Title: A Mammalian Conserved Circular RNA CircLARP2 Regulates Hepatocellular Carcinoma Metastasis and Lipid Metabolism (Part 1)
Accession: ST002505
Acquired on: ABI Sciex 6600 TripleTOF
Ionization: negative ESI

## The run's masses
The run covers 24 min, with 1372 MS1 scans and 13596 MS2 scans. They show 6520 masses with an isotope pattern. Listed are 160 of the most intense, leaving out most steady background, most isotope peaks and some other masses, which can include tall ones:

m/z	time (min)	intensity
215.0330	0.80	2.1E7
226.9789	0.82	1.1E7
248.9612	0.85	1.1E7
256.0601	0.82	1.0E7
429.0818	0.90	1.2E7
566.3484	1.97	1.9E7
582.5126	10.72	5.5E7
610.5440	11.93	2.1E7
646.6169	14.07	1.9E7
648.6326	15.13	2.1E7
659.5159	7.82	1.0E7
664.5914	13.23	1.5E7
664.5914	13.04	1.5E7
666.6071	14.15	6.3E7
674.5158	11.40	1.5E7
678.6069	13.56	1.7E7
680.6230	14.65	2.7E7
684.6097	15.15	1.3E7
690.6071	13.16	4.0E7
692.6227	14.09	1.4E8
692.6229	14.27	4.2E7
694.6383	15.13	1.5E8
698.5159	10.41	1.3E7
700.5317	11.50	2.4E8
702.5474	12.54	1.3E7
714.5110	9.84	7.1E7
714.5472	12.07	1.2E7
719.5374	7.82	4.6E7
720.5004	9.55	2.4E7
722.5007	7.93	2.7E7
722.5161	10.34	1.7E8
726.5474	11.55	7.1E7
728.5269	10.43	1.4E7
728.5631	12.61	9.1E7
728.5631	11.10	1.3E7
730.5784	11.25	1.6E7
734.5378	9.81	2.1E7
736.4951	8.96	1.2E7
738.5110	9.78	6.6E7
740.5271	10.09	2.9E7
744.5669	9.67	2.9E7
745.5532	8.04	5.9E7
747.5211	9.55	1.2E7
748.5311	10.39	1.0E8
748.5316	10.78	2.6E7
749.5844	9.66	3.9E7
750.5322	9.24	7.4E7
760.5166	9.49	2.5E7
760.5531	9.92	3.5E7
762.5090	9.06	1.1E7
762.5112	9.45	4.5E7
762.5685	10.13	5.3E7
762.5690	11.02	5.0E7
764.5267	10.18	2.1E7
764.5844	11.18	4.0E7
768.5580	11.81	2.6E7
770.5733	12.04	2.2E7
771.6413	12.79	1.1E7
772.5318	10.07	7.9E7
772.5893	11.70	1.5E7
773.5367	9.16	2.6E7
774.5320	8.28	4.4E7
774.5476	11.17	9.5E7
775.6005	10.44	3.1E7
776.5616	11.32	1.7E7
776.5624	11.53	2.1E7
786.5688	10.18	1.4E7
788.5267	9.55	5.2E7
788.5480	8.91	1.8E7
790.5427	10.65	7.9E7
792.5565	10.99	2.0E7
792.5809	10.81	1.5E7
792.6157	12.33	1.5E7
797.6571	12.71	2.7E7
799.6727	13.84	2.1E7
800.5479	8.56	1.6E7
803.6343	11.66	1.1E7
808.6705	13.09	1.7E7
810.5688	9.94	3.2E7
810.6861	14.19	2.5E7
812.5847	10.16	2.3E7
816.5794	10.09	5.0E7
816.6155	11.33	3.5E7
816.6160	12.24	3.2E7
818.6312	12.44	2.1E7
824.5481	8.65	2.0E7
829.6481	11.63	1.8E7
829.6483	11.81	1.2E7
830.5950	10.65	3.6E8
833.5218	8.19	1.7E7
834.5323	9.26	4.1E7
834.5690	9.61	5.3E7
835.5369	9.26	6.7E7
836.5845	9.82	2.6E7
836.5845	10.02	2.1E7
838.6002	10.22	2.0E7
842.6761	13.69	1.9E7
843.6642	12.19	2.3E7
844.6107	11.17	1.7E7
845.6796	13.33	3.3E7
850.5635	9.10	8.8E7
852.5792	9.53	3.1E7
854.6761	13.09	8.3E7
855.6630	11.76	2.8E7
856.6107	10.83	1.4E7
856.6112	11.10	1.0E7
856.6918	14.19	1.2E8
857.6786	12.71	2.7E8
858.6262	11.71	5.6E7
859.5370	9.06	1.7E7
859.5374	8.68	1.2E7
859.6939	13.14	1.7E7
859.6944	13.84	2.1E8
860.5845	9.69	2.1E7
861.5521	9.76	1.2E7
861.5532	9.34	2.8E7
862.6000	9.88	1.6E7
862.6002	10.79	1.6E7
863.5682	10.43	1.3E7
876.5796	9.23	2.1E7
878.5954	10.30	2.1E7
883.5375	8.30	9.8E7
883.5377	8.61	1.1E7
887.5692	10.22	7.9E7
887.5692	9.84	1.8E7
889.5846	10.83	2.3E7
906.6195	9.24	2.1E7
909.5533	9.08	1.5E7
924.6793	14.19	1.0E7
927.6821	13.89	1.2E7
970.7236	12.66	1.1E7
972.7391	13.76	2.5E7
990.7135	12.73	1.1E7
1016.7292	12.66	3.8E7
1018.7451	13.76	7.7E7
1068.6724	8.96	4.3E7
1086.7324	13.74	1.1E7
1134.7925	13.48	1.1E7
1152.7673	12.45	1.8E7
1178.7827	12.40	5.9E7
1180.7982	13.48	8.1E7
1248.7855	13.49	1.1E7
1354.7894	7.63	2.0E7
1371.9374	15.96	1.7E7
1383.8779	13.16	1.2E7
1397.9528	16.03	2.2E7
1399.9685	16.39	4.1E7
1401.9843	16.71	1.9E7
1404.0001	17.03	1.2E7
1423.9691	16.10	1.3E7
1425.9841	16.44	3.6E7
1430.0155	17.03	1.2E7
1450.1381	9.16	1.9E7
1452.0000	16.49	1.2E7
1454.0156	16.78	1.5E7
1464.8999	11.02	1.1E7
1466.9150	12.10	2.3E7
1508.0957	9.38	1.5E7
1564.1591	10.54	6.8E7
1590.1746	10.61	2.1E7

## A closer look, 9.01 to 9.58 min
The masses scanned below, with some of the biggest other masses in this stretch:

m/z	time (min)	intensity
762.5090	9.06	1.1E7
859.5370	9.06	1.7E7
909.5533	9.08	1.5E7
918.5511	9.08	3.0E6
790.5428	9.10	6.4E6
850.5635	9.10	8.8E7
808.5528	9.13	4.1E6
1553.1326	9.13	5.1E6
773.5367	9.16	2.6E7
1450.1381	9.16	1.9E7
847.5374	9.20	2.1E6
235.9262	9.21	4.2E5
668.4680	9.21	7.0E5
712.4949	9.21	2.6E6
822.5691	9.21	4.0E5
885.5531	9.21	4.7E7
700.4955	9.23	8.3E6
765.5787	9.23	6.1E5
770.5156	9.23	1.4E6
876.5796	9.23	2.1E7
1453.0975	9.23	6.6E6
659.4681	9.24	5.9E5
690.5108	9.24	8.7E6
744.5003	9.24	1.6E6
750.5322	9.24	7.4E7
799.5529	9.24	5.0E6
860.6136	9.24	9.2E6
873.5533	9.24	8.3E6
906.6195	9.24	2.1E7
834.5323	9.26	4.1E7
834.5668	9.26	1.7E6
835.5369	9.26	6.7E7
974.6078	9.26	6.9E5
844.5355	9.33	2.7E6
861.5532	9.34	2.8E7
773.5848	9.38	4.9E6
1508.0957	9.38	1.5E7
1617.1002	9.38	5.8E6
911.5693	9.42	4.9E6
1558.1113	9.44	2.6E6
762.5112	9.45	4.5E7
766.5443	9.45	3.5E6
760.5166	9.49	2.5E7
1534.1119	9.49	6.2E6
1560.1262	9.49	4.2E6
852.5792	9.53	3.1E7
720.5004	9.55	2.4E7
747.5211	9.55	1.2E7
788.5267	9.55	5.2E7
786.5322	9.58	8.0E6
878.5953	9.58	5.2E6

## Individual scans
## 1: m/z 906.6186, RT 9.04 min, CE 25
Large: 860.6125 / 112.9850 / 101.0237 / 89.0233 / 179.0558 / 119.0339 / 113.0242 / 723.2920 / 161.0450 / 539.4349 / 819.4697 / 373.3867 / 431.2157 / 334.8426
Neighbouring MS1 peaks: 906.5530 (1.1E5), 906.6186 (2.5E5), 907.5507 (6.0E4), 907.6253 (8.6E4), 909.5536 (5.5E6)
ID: Ion formula C47H88NO15-; adduct and structure open.

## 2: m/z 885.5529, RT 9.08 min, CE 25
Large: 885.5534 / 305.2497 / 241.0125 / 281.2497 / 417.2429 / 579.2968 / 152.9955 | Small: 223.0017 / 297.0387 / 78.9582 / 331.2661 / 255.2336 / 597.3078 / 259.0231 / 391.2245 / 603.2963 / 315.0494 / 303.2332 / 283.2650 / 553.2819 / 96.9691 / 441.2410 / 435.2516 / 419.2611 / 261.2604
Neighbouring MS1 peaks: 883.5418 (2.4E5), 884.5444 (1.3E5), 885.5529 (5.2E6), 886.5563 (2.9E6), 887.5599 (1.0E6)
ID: The fragments point to phosphatidylinositol: PI 18:1_20:3, C47H83O13P, [M-H]-.
Peaks: 152.9955: C3H6O5P- | 223.0017: C6H8O7P- | 241.0125: C6H10O8P- | 255.2336: C16H31O2- | 259.0231: C6H12O9P- | 281.2497: C18H33O2- | 283.2650: C18H35O2- | 297.0387: C9H14O9P- | 303.2332: C20H31O2- | 305.2497: C20H33O2- | 315.0494: C9H16O10P- | 331.2661: C22H35O2- | 417.2429: C21H38O6P- | 579.2968: C27H48O11P- | 597.3078: C27H50O12P- | 603.2963: C29H48O11P- | 885.5534: C47H82O13P- precursor

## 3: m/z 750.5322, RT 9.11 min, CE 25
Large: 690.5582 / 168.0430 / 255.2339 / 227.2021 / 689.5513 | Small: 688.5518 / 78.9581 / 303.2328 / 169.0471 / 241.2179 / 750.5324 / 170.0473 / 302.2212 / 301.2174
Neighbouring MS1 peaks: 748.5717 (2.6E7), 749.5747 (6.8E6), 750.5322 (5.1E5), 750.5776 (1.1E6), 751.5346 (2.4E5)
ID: Ion formula C39H77NO10P-; adduct and structure open. This scan alone may not settle the call. The spectrum may be mixed.

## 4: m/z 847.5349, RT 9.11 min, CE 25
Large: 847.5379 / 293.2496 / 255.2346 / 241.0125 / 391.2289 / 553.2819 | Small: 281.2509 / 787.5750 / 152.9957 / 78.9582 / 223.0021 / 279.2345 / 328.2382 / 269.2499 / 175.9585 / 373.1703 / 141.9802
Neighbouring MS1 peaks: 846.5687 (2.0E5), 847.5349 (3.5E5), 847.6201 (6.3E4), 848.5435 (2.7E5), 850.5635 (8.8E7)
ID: The fragments point to phosphatidylinositol: PI 16:0_19:2, C44H81O13P, [M-H]-.
Peaks: 152.9957: C3H6O5P- | 223.0021: C6H8O7P- | 241.0125: C6H10O8P- | 255.2346: C16H31O2- | 269.2499: C17H33O2- | 279.2345: C18H31O2- | 293.2496: C19H33O2- | 391.2289: C26H31O3- | 847.5379: C44H80O13P- precursor

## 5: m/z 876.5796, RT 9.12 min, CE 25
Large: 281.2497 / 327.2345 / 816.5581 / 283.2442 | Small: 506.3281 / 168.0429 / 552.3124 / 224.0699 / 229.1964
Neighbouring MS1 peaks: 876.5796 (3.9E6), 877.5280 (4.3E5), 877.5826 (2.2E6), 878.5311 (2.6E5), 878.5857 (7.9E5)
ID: PC 18:1_22:6, C48H82NO8P, [M+HCOO]-; phosphatidylcholine by its class-specific fragments.
Peaks: 168.0429: C4H11NO4P- | 281.2497: C18H33O2- | 283.2442: C21H31- | 327.2345: C22H31O2- | 816.5581: C47H79NO8P- (loss of C2H4O2)

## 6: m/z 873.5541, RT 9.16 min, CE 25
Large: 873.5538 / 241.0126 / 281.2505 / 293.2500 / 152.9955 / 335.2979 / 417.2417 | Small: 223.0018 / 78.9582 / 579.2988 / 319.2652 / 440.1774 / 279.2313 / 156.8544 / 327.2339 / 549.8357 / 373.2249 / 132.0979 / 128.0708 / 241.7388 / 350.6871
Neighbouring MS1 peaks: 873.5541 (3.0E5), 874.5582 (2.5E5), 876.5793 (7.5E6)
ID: phosphatidylinositol; PI 18:1_19:2; C46H83O13P; [M-H]-.
Peaks: 152.9955: C3H6O5P- | 223.0018: C6H8O7P- | 241.0126: C6H10O8P- | 281.2505: C18H33O2- | 293.2500: C19H33O2- | 319.2652: C21H35O2- | 327.2339: C22H31O2- | 373.2249: C19H33O7- | 417.2417: C21H38O6P- | 440.1774: C25H29O5P-• | 873.5538: C46H82O13P- precursor

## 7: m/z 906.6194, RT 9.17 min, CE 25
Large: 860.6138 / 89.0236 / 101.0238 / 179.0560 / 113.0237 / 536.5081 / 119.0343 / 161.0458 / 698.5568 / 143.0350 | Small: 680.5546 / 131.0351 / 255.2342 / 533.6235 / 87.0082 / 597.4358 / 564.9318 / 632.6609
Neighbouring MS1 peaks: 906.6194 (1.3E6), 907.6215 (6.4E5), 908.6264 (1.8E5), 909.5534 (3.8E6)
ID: Ion formula C47H88NO15-; adduct and structure open. (p = 0.97). Class: Sphingolipids.
Peaks: 87.0082: C3H3O3- | 131.0351: C5H7O4- | 143.0350: C6H7O4- | 161.0458: C6H9O5- | 179.0560: C6H11O6- | 255.2342: C16H31O2- | 536.5081: C34H66NO3- | 860.6138: C46H86NO13- (loss of CH2O2)

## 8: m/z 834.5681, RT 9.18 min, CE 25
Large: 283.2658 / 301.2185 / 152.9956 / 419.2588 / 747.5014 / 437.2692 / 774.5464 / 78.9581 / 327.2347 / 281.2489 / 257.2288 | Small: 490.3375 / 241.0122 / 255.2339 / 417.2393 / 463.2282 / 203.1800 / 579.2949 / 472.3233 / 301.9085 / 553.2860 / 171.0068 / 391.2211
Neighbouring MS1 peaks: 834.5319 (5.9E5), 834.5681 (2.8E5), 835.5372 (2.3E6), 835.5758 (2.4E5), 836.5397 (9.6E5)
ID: A weak lead: PC O-38:7, C46H80NO7P, [M+HCOO]-. (p = 0.59) The spectrum may be mixed.
Peaks: 152.9956: C3H6O5P- | 241.0122: C6H10O8P- | 255.2339: C16H31O2- | 257.2288: C19H29- | 281.2489: C18H33O2- | 283.2658: C18H35O2- | 301.2185: C20H29O2- | 327.2347: C22H31O2- | 419.2588: C21H40O6P- | 437.2692: C21H42O7P- | 463.2282: C25H36O6P- | 747.5014: C43H72O8P- (loss of C4H9NO) | 774.5464: C45H77NO7P- (loss of C2H4O2)

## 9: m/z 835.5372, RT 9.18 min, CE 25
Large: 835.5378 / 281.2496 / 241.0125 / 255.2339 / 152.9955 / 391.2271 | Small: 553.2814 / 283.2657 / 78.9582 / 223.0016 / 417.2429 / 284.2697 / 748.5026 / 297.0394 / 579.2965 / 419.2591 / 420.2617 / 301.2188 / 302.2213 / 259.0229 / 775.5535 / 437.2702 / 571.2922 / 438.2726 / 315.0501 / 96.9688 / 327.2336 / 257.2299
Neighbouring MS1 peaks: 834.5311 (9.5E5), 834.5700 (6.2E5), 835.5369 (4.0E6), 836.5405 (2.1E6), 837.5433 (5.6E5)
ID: [M-H]- of PI 16:0_18:1, C43H81O13P (rule-based lipid annotation). Double-bond positions are not determined.
Peaks: 152.9955: C3H6O5P- | 223.0016: C6H8O7P- | 241.0125: C6H10O8P- | 255.2339: C16H31O2- | 259.0229: C6H12O9P- | 281.2496: C18H33O2- | 283.2657: C18H35O2- | 297.0394: C9H14O9P- | 301.2188: C20H29O2- | 315.0501: C9H16O10P- | 391.2271: C19H36O6P- | 417.2429: C21H38O6P- | 419.2591: C21H40O6P- | 437.2702: C28H37O4- | 553.2814: C25H46O11P- | 571.2922: C25H48O12P- | 579.2965: C27H48O11P- | 835.5378: C43H80O13P- precursor

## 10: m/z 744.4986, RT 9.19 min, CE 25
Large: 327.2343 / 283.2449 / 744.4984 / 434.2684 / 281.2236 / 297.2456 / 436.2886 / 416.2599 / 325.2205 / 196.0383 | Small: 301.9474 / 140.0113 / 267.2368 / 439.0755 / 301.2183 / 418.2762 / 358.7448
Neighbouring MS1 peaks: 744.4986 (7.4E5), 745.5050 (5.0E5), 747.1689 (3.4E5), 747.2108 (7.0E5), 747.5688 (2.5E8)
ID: Likely formula C43H72NO7P ([M-H]-, ion C43H71NO7P-). (p = 0.97). Class: Glycerophospholipids.
Peaks: 196.0383: C5H11NO5P- | 283.2449: C21H31- | 301.2183: C20H29O2- | 327.2343: C22H31O2- | 418.2762: C28H36NO2- | 434.2684: C21H41NO6P- | 744.4984: C43H71NO7P- precursor

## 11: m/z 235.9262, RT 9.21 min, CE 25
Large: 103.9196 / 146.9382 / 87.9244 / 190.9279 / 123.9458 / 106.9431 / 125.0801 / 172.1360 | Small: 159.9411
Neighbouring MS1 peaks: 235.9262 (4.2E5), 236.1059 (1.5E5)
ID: Reads as inorganic or metal-containing ion. (p = 0.80)

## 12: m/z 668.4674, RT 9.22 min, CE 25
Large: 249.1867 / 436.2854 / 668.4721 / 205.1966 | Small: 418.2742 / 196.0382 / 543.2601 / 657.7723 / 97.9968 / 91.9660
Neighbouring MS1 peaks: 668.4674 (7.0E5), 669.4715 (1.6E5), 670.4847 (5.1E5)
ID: Likely formula C37H68NO7P ([M-H]-, ion C37H67NO7P-). (p = 0.99). Class: Glycerophospholipids.
Peaks: 205.1966: C15H25- | 249.1867: C16H25O2- | 418.2742: C21H41NO5P- | 436.2854: C21H43NO6P- | 668.4721: C37H67NO7P- precursor

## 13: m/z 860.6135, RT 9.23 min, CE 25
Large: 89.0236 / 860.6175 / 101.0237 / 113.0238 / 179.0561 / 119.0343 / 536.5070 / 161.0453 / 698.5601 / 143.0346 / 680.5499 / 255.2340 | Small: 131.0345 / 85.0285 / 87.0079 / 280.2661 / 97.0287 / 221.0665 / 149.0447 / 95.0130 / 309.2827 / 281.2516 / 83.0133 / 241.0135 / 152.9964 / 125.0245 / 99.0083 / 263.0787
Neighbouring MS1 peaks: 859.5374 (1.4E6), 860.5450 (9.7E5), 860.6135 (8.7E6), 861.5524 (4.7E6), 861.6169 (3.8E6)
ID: Appears at about the same time as scan 1, and together they fit one molecule, C46H87NO13, as [M+HCOO]- there and [M-H]- here. So this ion is probably C46H86NO13-.

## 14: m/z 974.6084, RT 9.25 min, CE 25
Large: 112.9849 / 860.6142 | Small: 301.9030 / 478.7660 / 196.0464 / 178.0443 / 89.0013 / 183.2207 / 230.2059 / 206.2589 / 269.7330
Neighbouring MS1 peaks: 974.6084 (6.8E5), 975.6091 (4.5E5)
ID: This mass peaks at the same time as that of scan 1, and the two masses fit one molecule, C46H87NO13, as [M+HCOO]- there and [M+HCOO+HCOONa]- here. Going by this scan only: Tentative composition C48H87F3NO15-. Another ion of the same compound would help confirm this.

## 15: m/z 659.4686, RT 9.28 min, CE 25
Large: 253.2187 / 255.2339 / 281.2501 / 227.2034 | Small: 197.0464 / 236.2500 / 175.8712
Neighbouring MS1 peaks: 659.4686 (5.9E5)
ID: Likely formula C36H69O8P ([M-H]-, ion C36H68O8P-). (p = 0.96). Class: Glycerophospholipids.
Peaks: 197.0464: C9H9O5- | 227.2034: C14H27O2- | 253.2187: C16H29O2- | 255.2339: C16H31O2- | 281.2501: C18H33O2-
Chance of each structure for C36H69O8P [M-H]-: CCCCC=CCCCCCCCCCC(=O)OC(COC(=O)CCCCCCCCCCCCCCC)COP(=O)(O)OC: 0.29 | none of these: 0.71

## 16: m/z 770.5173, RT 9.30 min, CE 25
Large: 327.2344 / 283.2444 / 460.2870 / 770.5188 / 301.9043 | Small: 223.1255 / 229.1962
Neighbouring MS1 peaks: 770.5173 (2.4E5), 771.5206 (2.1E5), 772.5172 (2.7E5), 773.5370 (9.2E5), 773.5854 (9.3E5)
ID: Probably PE O-40:9, C45H74NO7P, as [M-H]-. (p = 0.88).
Peaks: 229.1962: C17H25- | 283.2444: C21H31- | 327.2344: C22H31O2- | 460.2870: C30H38NO3- | 770.5188: C45H73NO7P- precursor

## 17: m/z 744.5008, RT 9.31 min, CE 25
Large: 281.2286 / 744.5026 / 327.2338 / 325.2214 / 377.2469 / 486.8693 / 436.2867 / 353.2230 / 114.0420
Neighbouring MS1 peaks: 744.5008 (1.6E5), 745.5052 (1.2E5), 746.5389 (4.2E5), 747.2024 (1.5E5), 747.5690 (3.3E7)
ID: Probably PE O-38:8, C43H72NO7P, as [M-H]-. (p = 0.80).
Peaks: 281.2286: C21H29- | 327.2338: C22H31O2- | 377.2469: C19H38O5P- | 436.2867: C28H38NO3- | 744.5026: C43H71NO7P- precursor

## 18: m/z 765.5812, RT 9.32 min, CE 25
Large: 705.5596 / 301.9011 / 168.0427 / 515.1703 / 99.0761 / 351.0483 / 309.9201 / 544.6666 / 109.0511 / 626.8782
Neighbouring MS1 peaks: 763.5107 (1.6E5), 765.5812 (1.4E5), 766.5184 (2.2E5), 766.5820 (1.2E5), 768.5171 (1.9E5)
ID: Tentative composition C40H82N2O9P-. This scan alone may not settle the call. (p = 0.82).
Peaks: 109.0511: C3H9O4- | 168.0427: C4H11NO4P- | 705.5596: C38H78N2O7P- (loss of C2H4O2)

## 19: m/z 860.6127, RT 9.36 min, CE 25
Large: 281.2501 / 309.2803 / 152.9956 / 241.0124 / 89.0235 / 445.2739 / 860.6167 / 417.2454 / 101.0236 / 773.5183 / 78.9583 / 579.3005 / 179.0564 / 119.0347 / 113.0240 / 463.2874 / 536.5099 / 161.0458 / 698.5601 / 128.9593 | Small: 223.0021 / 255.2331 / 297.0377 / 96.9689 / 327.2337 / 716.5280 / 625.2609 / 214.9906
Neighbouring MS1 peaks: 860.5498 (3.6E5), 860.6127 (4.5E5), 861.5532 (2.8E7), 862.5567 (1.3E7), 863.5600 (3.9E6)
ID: This mass peaks at the same time as that of scan 1, and the two masses fit one molecule, C46H87NO13, as [M+HCOO]- there and [M-H]- here. Probably Hex2Cer 34:1;O2, C46H87NO13, as [M-H]-.

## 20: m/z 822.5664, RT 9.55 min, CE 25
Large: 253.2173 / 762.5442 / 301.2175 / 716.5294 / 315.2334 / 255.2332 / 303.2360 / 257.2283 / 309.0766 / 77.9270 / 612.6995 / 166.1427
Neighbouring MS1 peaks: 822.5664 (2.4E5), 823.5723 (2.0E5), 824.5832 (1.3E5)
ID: Tentative composition C46H81NO9P-.
Peaks: 253.2173: C16H29O2- | 255.2332: C16H31O2- | 257.2283: C19H29- | 301.2175: C20H29O2- | 315.2334: C21H31O2- | 716.5294: C46H70NO5-

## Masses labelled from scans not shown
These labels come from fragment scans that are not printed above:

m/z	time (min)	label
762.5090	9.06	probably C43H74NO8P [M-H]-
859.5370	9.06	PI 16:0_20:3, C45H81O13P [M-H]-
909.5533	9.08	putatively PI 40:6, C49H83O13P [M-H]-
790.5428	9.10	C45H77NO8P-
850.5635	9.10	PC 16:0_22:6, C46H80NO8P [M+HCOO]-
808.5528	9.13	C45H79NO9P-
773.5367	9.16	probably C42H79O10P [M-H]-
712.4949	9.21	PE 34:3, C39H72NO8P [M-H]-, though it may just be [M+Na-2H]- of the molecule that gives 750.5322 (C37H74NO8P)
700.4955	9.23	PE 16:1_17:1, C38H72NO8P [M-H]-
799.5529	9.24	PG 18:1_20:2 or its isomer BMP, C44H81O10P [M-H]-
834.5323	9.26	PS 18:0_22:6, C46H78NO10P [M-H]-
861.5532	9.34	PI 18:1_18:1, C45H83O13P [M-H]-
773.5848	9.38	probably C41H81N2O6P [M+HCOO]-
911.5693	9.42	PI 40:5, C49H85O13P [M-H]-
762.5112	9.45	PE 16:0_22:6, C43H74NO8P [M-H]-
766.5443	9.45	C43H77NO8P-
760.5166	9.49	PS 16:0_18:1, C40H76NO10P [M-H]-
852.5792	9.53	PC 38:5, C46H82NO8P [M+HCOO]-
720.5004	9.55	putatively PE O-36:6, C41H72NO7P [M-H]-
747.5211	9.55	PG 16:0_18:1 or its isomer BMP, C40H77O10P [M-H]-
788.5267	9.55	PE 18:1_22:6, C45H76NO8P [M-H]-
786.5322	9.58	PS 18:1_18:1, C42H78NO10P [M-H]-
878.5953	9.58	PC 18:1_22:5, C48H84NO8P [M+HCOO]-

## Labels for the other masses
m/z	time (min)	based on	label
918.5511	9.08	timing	probably [M+HCOO+HCOONa]- of the molecule that gives 850.5635 (PC 16:0_22:6)
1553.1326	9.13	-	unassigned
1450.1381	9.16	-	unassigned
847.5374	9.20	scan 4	PI 16:0_19:2, C44H81O13P [M-H]-
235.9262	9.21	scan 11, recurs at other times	probably an inorganic or metal-containing ion (perhaps background, or a peak's tail)
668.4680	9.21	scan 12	probably C37H68NO7P [M-H]-
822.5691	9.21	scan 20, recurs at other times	tentatively C46H81NO9P- (perhaps background, or a peak's tail)
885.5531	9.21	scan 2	PI 18:1_20:3, C47H83O13P [M-H]-
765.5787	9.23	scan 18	tentatively C40H82N2O9P-
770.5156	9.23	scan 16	likely PE O-40:9, C45H74NO7P [M-H]-
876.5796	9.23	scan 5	PC 18:1_22:6, C48H82NO8P [M+HCOO]-
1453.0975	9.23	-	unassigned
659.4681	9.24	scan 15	probably C36H69O8P [M-H]-
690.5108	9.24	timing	probably [M-H]- of the molecule that gives 750.5322 (C37H74NO8P)
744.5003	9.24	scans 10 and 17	likely PE O-38:8, C43H72NO7P [M-H]-
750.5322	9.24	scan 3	probably C39H77NO10P- (the spectrum may be mixed), which with 690.5108 fits [M+CH3COO]- of C37H74NO8P
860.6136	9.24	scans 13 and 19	likely Hex2Cer 34:1;O2, C46H87NO13 [M-H]-
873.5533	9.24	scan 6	PI 18:1_19:2, C46H83O13P [M-H]-
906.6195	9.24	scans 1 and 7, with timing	probably [M+HCOO]- of the molecule that gives 860.6136 (likely Hex2Cer 34:1;O2)
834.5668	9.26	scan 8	tentatively PC O-38:7, C46H80NO7P [M+HCOO]- (the spectrum may be mixed)
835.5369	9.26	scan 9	PI 16:0_18:1, C43H81O13P [M-H]-
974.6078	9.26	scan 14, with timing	probably [M+CF3COO]- of the molecule that gives 860.6136 (likely Hex2Cer 34:1;O2)
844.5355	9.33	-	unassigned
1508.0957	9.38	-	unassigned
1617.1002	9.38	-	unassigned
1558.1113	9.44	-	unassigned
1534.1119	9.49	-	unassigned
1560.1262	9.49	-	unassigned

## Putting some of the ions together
- At 9.10 min, 2 masses probably come from one molecule, PC 16:0_22:6 (C46H80NO8P): 850.5635 [M+HCOO]- and 918.5511 [M+HCOO+HCOONa]-.
- At 9.24 min, 3 masses probably come from one molecule, likely Hex2Cer 34:1;O2 (C46H87NO13): 860.6136 [M-H]-, 906.6195 [M+HCOO]- and 974.6078 [M+CF3COO]-.
- At 9.24 min, 2 masses probably come from one molecule, C37H74NO8P: 750.5322 [M+CH3COO]- and 690.5108 [M-H]-.